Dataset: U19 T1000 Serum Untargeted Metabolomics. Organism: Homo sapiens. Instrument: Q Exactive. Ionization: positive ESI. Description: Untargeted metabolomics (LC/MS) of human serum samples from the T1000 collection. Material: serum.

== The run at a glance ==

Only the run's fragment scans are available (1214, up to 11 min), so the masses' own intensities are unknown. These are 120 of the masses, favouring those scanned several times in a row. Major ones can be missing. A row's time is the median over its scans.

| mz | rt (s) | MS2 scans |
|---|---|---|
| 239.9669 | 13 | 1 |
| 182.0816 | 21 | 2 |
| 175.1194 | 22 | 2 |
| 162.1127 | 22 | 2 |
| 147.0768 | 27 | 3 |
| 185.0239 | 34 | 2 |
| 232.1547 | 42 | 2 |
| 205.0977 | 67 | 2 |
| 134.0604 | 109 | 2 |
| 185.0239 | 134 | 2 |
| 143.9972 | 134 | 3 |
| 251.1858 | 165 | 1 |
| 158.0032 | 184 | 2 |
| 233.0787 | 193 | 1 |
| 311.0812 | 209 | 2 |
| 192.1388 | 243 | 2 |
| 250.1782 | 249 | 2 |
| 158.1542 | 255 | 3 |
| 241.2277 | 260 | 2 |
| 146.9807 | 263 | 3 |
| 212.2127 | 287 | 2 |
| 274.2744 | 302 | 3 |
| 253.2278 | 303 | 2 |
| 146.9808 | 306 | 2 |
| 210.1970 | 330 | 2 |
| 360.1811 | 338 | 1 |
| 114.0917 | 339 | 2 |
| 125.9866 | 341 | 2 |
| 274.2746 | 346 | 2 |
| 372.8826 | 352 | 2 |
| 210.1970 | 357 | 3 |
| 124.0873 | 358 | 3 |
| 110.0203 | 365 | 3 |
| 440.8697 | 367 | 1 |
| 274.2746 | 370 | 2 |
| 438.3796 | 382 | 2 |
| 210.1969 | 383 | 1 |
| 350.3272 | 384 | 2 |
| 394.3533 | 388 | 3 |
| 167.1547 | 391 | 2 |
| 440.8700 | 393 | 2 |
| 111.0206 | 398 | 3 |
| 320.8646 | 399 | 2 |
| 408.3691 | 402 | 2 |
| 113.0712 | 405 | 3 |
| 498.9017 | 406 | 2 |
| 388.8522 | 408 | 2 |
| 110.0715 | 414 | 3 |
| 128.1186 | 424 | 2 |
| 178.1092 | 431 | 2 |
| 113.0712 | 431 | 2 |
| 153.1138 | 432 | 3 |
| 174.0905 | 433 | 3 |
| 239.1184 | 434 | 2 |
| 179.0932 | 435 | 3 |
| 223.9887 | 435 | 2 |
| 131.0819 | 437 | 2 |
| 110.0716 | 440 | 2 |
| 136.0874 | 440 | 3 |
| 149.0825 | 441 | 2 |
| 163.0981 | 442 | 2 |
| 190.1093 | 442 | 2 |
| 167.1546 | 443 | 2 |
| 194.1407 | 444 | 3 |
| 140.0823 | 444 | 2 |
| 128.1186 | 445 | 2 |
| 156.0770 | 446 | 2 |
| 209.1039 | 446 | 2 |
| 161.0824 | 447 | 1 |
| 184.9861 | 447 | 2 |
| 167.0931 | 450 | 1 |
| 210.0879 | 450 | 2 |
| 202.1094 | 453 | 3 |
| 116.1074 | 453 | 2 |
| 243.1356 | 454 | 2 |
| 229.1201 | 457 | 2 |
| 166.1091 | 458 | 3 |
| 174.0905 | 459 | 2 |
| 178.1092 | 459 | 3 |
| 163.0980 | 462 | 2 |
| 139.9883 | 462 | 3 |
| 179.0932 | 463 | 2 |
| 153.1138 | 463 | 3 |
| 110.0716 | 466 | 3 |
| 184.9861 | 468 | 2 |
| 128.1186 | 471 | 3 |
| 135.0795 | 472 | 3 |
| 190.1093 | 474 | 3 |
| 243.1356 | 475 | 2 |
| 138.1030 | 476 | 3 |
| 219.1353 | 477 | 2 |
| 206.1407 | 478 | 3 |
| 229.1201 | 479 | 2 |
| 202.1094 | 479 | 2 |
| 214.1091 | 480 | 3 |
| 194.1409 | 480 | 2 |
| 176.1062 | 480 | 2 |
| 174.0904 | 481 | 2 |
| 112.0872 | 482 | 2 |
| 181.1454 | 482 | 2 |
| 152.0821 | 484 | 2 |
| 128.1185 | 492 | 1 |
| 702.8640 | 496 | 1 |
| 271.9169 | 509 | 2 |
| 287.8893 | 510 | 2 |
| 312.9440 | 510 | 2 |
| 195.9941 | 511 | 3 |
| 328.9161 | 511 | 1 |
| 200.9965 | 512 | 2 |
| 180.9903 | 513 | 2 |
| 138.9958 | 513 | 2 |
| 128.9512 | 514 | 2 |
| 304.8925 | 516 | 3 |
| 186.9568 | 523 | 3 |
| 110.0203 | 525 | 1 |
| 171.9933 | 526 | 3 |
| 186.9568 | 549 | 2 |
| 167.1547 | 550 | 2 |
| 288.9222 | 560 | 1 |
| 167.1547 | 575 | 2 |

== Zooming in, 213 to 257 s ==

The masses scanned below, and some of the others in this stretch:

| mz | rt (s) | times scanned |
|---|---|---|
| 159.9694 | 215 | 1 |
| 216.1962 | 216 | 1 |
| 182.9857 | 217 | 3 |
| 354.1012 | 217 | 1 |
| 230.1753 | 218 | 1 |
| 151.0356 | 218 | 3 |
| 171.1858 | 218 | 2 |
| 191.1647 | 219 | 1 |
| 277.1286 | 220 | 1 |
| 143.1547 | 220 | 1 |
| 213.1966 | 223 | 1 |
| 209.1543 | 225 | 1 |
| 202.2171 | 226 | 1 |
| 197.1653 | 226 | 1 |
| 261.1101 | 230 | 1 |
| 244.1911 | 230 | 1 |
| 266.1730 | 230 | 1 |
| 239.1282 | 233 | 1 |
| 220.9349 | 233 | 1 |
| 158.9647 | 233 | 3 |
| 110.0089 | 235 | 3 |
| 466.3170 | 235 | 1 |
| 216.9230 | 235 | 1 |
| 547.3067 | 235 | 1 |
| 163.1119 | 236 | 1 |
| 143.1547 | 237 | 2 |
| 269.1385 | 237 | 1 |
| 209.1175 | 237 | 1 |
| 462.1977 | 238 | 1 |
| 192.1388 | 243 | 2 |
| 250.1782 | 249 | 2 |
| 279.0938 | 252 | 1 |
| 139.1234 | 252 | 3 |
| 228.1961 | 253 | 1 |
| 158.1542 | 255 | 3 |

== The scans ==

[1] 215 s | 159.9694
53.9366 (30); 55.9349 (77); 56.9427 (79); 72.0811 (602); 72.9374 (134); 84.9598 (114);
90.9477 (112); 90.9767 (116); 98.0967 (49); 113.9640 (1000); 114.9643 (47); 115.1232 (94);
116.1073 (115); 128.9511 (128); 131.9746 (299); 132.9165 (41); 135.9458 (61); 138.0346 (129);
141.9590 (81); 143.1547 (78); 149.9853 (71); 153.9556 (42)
Reads as inorganic or metal-containing ion.

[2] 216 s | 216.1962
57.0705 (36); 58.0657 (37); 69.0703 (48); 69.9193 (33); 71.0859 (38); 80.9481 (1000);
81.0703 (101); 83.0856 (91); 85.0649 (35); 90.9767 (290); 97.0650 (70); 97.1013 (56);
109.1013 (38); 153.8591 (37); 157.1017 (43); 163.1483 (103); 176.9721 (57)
Ion formula C12H26NO2+; adduct and structure open. Much of the strong signal is not assigned to this ion.

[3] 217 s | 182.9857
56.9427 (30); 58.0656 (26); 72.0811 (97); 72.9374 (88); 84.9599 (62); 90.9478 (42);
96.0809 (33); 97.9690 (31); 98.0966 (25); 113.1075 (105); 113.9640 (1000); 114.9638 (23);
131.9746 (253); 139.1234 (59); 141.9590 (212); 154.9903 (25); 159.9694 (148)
Reads as inorganic or metal-containing ion.

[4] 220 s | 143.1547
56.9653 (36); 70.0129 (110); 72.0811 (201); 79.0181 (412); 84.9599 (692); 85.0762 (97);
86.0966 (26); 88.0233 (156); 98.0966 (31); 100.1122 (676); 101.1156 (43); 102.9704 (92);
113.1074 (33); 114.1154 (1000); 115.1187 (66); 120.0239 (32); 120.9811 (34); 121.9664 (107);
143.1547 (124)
C8H19N2+; most likely C8H18N2 as [M+H]+. No structure assigned.
Fragment ions:
72.0811 C4H10N+ loss of C4H9N
85.0762 C4H9N2+ loss of C4H10
100.1122 C6H14N+ loss of C2H5N
143.1547 C8H19N2+ (precursor)

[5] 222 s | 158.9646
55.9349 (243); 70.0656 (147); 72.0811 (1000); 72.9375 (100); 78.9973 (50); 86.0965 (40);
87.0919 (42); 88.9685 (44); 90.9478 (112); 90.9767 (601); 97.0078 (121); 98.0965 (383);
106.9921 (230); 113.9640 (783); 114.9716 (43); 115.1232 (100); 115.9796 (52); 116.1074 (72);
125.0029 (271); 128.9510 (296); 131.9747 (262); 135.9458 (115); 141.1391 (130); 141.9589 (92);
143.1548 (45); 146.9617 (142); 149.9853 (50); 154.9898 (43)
Reads as salt cluster ion. A better scan would help confirm this.

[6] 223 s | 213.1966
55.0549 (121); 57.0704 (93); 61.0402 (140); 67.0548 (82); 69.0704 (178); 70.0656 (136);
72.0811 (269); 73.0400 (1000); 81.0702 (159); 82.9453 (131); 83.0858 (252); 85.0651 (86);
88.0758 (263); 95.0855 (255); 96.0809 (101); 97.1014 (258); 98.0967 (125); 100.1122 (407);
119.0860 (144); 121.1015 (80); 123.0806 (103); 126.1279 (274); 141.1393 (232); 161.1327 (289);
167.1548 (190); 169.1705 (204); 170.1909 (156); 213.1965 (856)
C12H25N2O+; most likely C12H24N2O as [M+H]+. No structure assigned.
Fragment ions:
55.0549 C4H7+
57.0704 C4H9+
67.0548 C5H7+
69.0704 C5H9+
70.0656 C4H8N+
72.0811 C4H10N+
73.0400 C2H5N2O+
81.0702 C6H9+
83.0858 C6H11+
85.0651 C5H9O+
88.0758 C4H10NO+
95.0855 C7H11+
96.0809 C6H10N+
97.1014 C7H13+
98.0967 C6H12N+
100.1122 C6H14N+
121.1015 C9H13+
126.1279 C8H16N+ loss of C4H9NO
141.1393 C8H17N2+ loss of C4H8O
167.1548 C10H19N2+ loss of C2H6O
169.1705 C10H21N2+ loss of C2H4O
170.1909 C11H24N+ loss of HNCO
213.1965 C12H25N2O+ (precursor)

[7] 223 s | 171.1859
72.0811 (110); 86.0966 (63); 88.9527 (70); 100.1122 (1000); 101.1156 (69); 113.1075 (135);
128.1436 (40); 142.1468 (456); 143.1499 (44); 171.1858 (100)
C10H23N2+; most likely C10H22N2 as [M+H]+. No structure assigned.
Fragment ions:
72.0811 C4H10N+ loss of C6H13N
86.0966 C5H12N+ loss of C5H11N
100.1122 C6H14N+ loss of C4H9N
113.1075 C6H13N2+ loss of C4H10
171.1858 C10H23N2+ (precursor)
Structure candidates for C10H22N2 [M+H]+, most likely first:
N,N,N',N'-tetraethylethene-1,2-diamine, CCN(C=CN(CC)CC)CC (0.17)
other (0.83)

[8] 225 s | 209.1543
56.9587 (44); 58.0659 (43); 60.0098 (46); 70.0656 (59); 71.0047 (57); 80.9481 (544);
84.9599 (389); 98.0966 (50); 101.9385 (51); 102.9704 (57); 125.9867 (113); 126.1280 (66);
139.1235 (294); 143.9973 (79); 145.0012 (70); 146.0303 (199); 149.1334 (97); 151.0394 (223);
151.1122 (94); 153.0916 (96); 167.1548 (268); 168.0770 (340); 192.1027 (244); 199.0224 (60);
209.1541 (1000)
Mass differences fit C4H8 to 153.0916, C2H4O2 to 149.1334. By mass alone: 167.1548 C10H19N2+, 153.0916 C9H13O2+, 151.1122 C10H15O+, 139.1235 C8H15N2+.

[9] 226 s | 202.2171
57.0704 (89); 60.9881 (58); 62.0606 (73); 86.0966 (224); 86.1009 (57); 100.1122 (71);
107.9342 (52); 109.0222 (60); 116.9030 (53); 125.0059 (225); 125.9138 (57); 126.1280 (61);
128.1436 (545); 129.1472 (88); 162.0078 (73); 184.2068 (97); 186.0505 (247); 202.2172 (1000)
C12H28NO+; most likely C12H27NO as [M+H]+. No structure assigned.
Fragment ions:
57.0704 C4H9+
62.0606 C2H8NO+
86.0966 C5H12N+
100.1122 C6H14N+
128.1436 C8H18N+ loss of C4H10O
184.2068 C12H26N+ loss of H2O
202.2172 C12H28NO+ (precursor)

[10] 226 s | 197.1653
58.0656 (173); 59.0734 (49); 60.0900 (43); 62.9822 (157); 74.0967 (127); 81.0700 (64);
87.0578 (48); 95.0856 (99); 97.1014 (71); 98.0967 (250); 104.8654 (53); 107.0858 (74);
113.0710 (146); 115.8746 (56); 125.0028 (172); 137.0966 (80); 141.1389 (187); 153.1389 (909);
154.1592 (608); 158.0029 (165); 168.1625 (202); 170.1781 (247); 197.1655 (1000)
Ion formula probably C11H21N2O+.
Fragment ions:
58.0656 C3H8N+
74.0967 C4H12N+
81.0700 C6H9+
95.0856 C7H11+
97.1014 C7H13+
98.0967 C6H12N+ loss of C5H9NO
107.0858 C8H11+ loss of C3H10N2O
113.0710 C5H9N2O+ loss of C6H12
137.0966 C9H13O+ loss of C2H8N2
141.1389 C8H17N2+ loss of C3H4O
153.1389 C9H17N2+ loss of C2H4O
154.1592 C10H20N+ loss of HNCO
197.1655 C11H21N2O+ (precursor)
Structure candidates for C11H20N2O [M+H]+, most likely first:
CC(C)=CCCC(C)=CCNC(N)=O (in silico) (0.15)
other (0.85)

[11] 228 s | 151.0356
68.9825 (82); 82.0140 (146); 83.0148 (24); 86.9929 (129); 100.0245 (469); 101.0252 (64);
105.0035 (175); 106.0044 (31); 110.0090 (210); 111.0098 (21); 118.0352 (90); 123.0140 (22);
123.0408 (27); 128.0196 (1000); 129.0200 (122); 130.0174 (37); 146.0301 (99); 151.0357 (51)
Likely magnesium adduct ion: MgC5H7N2O2+.

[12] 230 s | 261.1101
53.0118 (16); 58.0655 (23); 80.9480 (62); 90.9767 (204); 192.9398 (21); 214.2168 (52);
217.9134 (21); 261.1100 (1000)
Ion formula C13H18NaO4+; adduct and structure open. This ion alone may not settle the call.

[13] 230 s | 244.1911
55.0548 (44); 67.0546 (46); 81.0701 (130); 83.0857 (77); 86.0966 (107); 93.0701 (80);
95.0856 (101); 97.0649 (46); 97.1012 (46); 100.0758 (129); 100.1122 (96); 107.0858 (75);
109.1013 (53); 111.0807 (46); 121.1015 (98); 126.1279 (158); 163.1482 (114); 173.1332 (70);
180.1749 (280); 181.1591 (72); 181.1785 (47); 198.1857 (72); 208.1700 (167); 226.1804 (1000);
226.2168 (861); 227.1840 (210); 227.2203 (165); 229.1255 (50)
C13H26NO3+; most likely C13H25NO3 as [M+H]+. No structure assigned. Class: Fatty Acyls.
Fragment ions:
55.0548 C4H7+
67.0546 C5H7+
81.0701 C6H9+
83.0857 C6H11+
86.0966 C5H12N+
93.0701 C7H9+
95.0856 C7H11+
97.0649 C6H9O+
97.1012 C7H13+
100.0758 C5H10NO+
100.1122 C6H14N+
107.0858 C8H11+
109.1013 C8H13+
111.0807 C7H11O+
121.1015 C9H13+
126.1279 C8H16N+
163.1482 C12H19+
173.1332 C13H17+
180.1749 C12H22N+ loss of CH2O2 + H2O
181.1591 C12H21O+ loss of CH5NO2
198.1857 C12H24NO+ loss of CH2O2
208.1700 C13H22NO+ loss of 2 H2O
226.1804 C13H24NO2+ loss of H2O
Structure candidates for C13H25NO3 [M+H]+, most likely first:
13-amino-13-oxotridecanoic acid, NC(=O)CCCCCCCCCCCC(=O)O (in silico) (0.21)
other (0.79)

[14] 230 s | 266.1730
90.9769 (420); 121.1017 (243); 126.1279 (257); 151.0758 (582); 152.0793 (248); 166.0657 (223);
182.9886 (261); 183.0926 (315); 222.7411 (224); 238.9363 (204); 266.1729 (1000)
Appears at about the same time as scan 13, and the two masses fit one molecule, C13H25NO3, as [M+H]+ there and [M+Na]+ here. So this ion is probably C13H25NNaO3+.

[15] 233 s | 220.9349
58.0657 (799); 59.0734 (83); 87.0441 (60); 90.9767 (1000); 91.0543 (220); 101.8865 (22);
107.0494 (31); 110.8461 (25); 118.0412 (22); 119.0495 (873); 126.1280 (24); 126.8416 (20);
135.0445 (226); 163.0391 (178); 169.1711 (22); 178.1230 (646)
Reads as inorganic or metal-containing ion. A better scan would help confirm this.

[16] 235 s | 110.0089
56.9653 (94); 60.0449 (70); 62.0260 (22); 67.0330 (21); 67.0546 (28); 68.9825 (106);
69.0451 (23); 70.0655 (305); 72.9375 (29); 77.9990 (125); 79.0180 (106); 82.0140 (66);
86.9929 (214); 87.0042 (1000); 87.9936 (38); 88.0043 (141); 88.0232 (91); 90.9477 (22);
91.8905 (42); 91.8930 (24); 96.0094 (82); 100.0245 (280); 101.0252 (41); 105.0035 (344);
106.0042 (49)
Likely magnesium adduct ion: MgC3H4NO2+.

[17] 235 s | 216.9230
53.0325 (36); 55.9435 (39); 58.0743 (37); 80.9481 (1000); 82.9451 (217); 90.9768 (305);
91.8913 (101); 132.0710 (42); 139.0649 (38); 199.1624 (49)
Likely salt cluster ion: C2O2ClF3Na3+.

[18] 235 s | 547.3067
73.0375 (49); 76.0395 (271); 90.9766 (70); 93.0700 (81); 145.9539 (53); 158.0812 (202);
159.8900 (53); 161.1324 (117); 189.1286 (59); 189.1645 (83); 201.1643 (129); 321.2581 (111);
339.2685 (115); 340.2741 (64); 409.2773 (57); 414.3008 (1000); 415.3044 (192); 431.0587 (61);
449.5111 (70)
Ion formula probably C26H47N2O8S+.

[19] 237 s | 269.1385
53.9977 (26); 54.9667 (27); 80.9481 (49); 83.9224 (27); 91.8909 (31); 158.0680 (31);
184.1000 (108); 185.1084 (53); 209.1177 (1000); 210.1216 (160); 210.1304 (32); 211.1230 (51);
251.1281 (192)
C14H21O5+; most likely C14H20O5 as [M+H]+. No structure assigned.
Fragment ions:
209.1177 C12H17O3+ loss of C2H4O2
251.1281 C14H19O4+ loss of H2O
Structure candidates for C14H20O5 [M+H]+, most likely first:
CCCCCc1oc(CCC(=O)O)c(C(=O)O)c1C (0.51)
other (0.49)

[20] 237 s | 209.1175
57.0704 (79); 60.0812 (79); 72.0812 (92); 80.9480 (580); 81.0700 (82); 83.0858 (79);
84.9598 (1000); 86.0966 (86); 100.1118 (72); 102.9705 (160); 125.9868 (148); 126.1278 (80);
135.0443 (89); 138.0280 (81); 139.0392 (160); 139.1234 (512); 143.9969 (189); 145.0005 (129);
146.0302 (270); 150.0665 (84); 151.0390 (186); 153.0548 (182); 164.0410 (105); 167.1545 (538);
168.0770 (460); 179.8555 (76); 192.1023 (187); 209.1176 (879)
Ion formula probably C12H17O3+. A better scan would help confirm this. Much of the strong signal is not assigned to this ion.

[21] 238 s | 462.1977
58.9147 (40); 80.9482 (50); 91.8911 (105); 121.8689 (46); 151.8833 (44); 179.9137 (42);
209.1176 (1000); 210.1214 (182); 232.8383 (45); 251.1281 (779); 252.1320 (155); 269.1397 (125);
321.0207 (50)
Ion formula probably C20H32NO11+. A better scan would help confirm this.
Fragment ions:
209.1176 C12H17O3+
251.1281 C14H19O4+
269.1397 C14H21O5+

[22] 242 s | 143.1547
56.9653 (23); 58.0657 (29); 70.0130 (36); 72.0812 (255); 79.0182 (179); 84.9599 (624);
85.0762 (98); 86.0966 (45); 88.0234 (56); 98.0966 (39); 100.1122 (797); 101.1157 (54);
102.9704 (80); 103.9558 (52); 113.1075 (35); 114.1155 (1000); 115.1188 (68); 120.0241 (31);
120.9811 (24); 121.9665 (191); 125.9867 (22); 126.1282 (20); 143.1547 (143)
C8H19N2+; most likely C8H18N2 as [M+H]+. No structure assigned.
Fragment ions:
72.0812 C4H10N+ loss of C4H9N
85.0762 C4H9N2+ loss of C4H10
86.0966 C5H12N+ loss of C3H7N
100.1122 C6H14N+ loss of C2H5N
143.1547 C8H19N2+ (precursor)

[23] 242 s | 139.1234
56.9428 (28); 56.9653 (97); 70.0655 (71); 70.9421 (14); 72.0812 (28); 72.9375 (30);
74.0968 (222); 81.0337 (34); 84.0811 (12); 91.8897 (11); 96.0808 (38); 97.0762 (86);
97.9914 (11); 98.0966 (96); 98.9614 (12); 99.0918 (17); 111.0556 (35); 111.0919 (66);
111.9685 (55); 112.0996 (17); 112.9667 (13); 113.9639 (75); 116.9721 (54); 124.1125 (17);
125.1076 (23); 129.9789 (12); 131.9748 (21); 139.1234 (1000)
Ion formula probably C8H15N2+. This spectrum alone may not be enough to confirm it.
Fragment ions:
70.0655 C4H8N+ loss of C4H7N
72.0812 C4H10N+ loss of C4H5N
74.0968 C4H12N+ loss of C4H3N
84.0811 C5H10N+ loss of C3H5N
96.0808 C6H10N+ loss of C2H5N
97.0762 C5H9N2+ loss of C3H6
98.0966 C6H12N+ loss of C2H3N
99.0918 C5H11N2+ loss of C3H4
111.0919 C6H11N2+ loss of C2H4
125.1076 C7H13N2+ loss of CH2
139.1234 C8H15N2+ (precursor)

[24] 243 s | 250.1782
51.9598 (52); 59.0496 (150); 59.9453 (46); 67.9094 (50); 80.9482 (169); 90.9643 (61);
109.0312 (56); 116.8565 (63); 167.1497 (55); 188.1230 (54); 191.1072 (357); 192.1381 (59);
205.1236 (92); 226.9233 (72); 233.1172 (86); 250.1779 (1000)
Ion formula C13H25NNaO2+; adduct and structure open. This ion alone may not settle the call.

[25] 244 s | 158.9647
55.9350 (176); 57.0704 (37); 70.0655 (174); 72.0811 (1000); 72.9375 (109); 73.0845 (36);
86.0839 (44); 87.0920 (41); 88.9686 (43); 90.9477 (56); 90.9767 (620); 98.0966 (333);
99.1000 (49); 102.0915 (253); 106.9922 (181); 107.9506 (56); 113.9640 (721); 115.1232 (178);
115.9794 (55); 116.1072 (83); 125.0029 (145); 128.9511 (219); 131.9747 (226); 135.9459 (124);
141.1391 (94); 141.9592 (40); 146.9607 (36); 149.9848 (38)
Reads as salt cluster ion. A better scan would help confirm this.

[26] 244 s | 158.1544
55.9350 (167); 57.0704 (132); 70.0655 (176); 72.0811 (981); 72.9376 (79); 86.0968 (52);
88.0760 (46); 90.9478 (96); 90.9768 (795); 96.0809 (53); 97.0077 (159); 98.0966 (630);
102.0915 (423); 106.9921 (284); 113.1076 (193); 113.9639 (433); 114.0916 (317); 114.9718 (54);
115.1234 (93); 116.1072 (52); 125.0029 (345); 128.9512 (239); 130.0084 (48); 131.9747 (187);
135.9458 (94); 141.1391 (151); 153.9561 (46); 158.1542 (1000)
C9H20NO+; most likely C9H19NO as [M+H]+. No structure assigned.

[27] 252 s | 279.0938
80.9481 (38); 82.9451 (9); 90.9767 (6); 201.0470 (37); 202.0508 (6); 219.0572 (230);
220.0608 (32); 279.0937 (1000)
Ion formula probably C18H16OP+.

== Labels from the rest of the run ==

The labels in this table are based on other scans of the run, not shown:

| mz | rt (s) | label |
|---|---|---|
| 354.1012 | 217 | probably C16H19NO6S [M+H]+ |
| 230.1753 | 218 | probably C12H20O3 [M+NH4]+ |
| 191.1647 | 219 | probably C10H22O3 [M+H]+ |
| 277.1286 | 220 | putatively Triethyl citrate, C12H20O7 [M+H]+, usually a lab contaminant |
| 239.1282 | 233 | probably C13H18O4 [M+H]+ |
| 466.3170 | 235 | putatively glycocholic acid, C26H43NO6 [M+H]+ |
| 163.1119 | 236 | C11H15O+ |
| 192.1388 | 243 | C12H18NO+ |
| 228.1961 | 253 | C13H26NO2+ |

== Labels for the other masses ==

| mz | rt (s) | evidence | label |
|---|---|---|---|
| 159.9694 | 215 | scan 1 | probably an inorganic or metal-containing ion |
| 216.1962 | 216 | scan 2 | probably C12H26NO2+ (the spectrum may be mixed) |
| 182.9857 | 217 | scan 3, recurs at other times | probably an inorganic or metal-containing ion (perhaps background, or a peak's tail) |
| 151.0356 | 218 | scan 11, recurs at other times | probably a magnesium adduct ion (perhaps background, or a peak's tail) |
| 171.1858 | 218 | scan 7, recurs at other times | probably C10H22N2 [M+H]+ (perhaps background, or a peak's tail) |
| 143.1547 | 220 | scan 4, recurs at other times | probably C8H18N2 [M+H]+ (perhaps background, or a peak's tail) |
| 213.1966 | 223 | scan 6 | probably C12H24N2O [M+H]+ |
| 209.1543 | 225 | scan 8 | no label |
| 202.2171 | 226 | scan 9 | probably C12H27NO [M+H]+ |
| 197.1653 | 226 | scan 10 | tentatively C11H21N2O+ |
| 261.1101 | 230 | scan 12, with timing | probably [M+Na]+ of the molecule that gives 239.1282 (C13H18O4) |
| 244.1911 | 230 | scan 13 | probably C13H25NO3 [M+H]+ |
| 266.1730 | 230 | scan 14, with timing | probably [M+Na]+ of the molecule that gives 244.1911 (C13H25NO3) |
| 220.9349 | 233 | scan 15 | probably an inorganic or metal-containing ion |
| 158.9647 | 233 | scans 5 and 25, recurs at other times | probably a salt cluster ion (perhaps background, or a peak's tail) |
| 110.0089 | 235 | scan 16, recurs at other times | probably a magnesium adduct ion (perhaps background, or a peak's tail) |
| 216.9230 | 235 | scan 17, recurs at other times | probably a salt cluster ion (perhaps background, or a peak's tail) |
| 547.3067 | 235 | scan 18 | tentatively C26H47N2O8S+ |
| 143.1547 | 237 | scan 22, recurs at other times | probably C8H18N2 [M+H]+ (perhaps background, or a peak's tail) |
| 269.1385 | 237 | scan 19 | probably C14H20O5 [M+H]+ |
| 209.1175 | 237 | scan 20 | tentatively C12H17O3+ (the spectrum may be mixed) |
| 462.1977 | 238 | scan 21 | tentatively C20H32NO11+ |
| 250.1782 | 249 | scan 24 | probably C13H25NNaO2+ |
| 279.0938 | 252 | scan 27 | tentatively C18H16OP+ |
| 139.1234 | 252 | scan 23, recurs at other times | tentatively C8H15N2+ (perhaps background, or a peak's tail) |
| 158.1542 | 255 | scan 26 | probably C9H19NO [M+H]+ |

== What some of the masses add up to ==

- At 230 s, 2 masses probably come from one molecule, C13H25NO3: 244.1911 [M+H]+ and 266.1730 [M+Na]+.
- At 233 s, 2 masses probably come from one molecule, C13H18O4: 239.1282 [M+H]+ and 261.1101 [M+Na]+.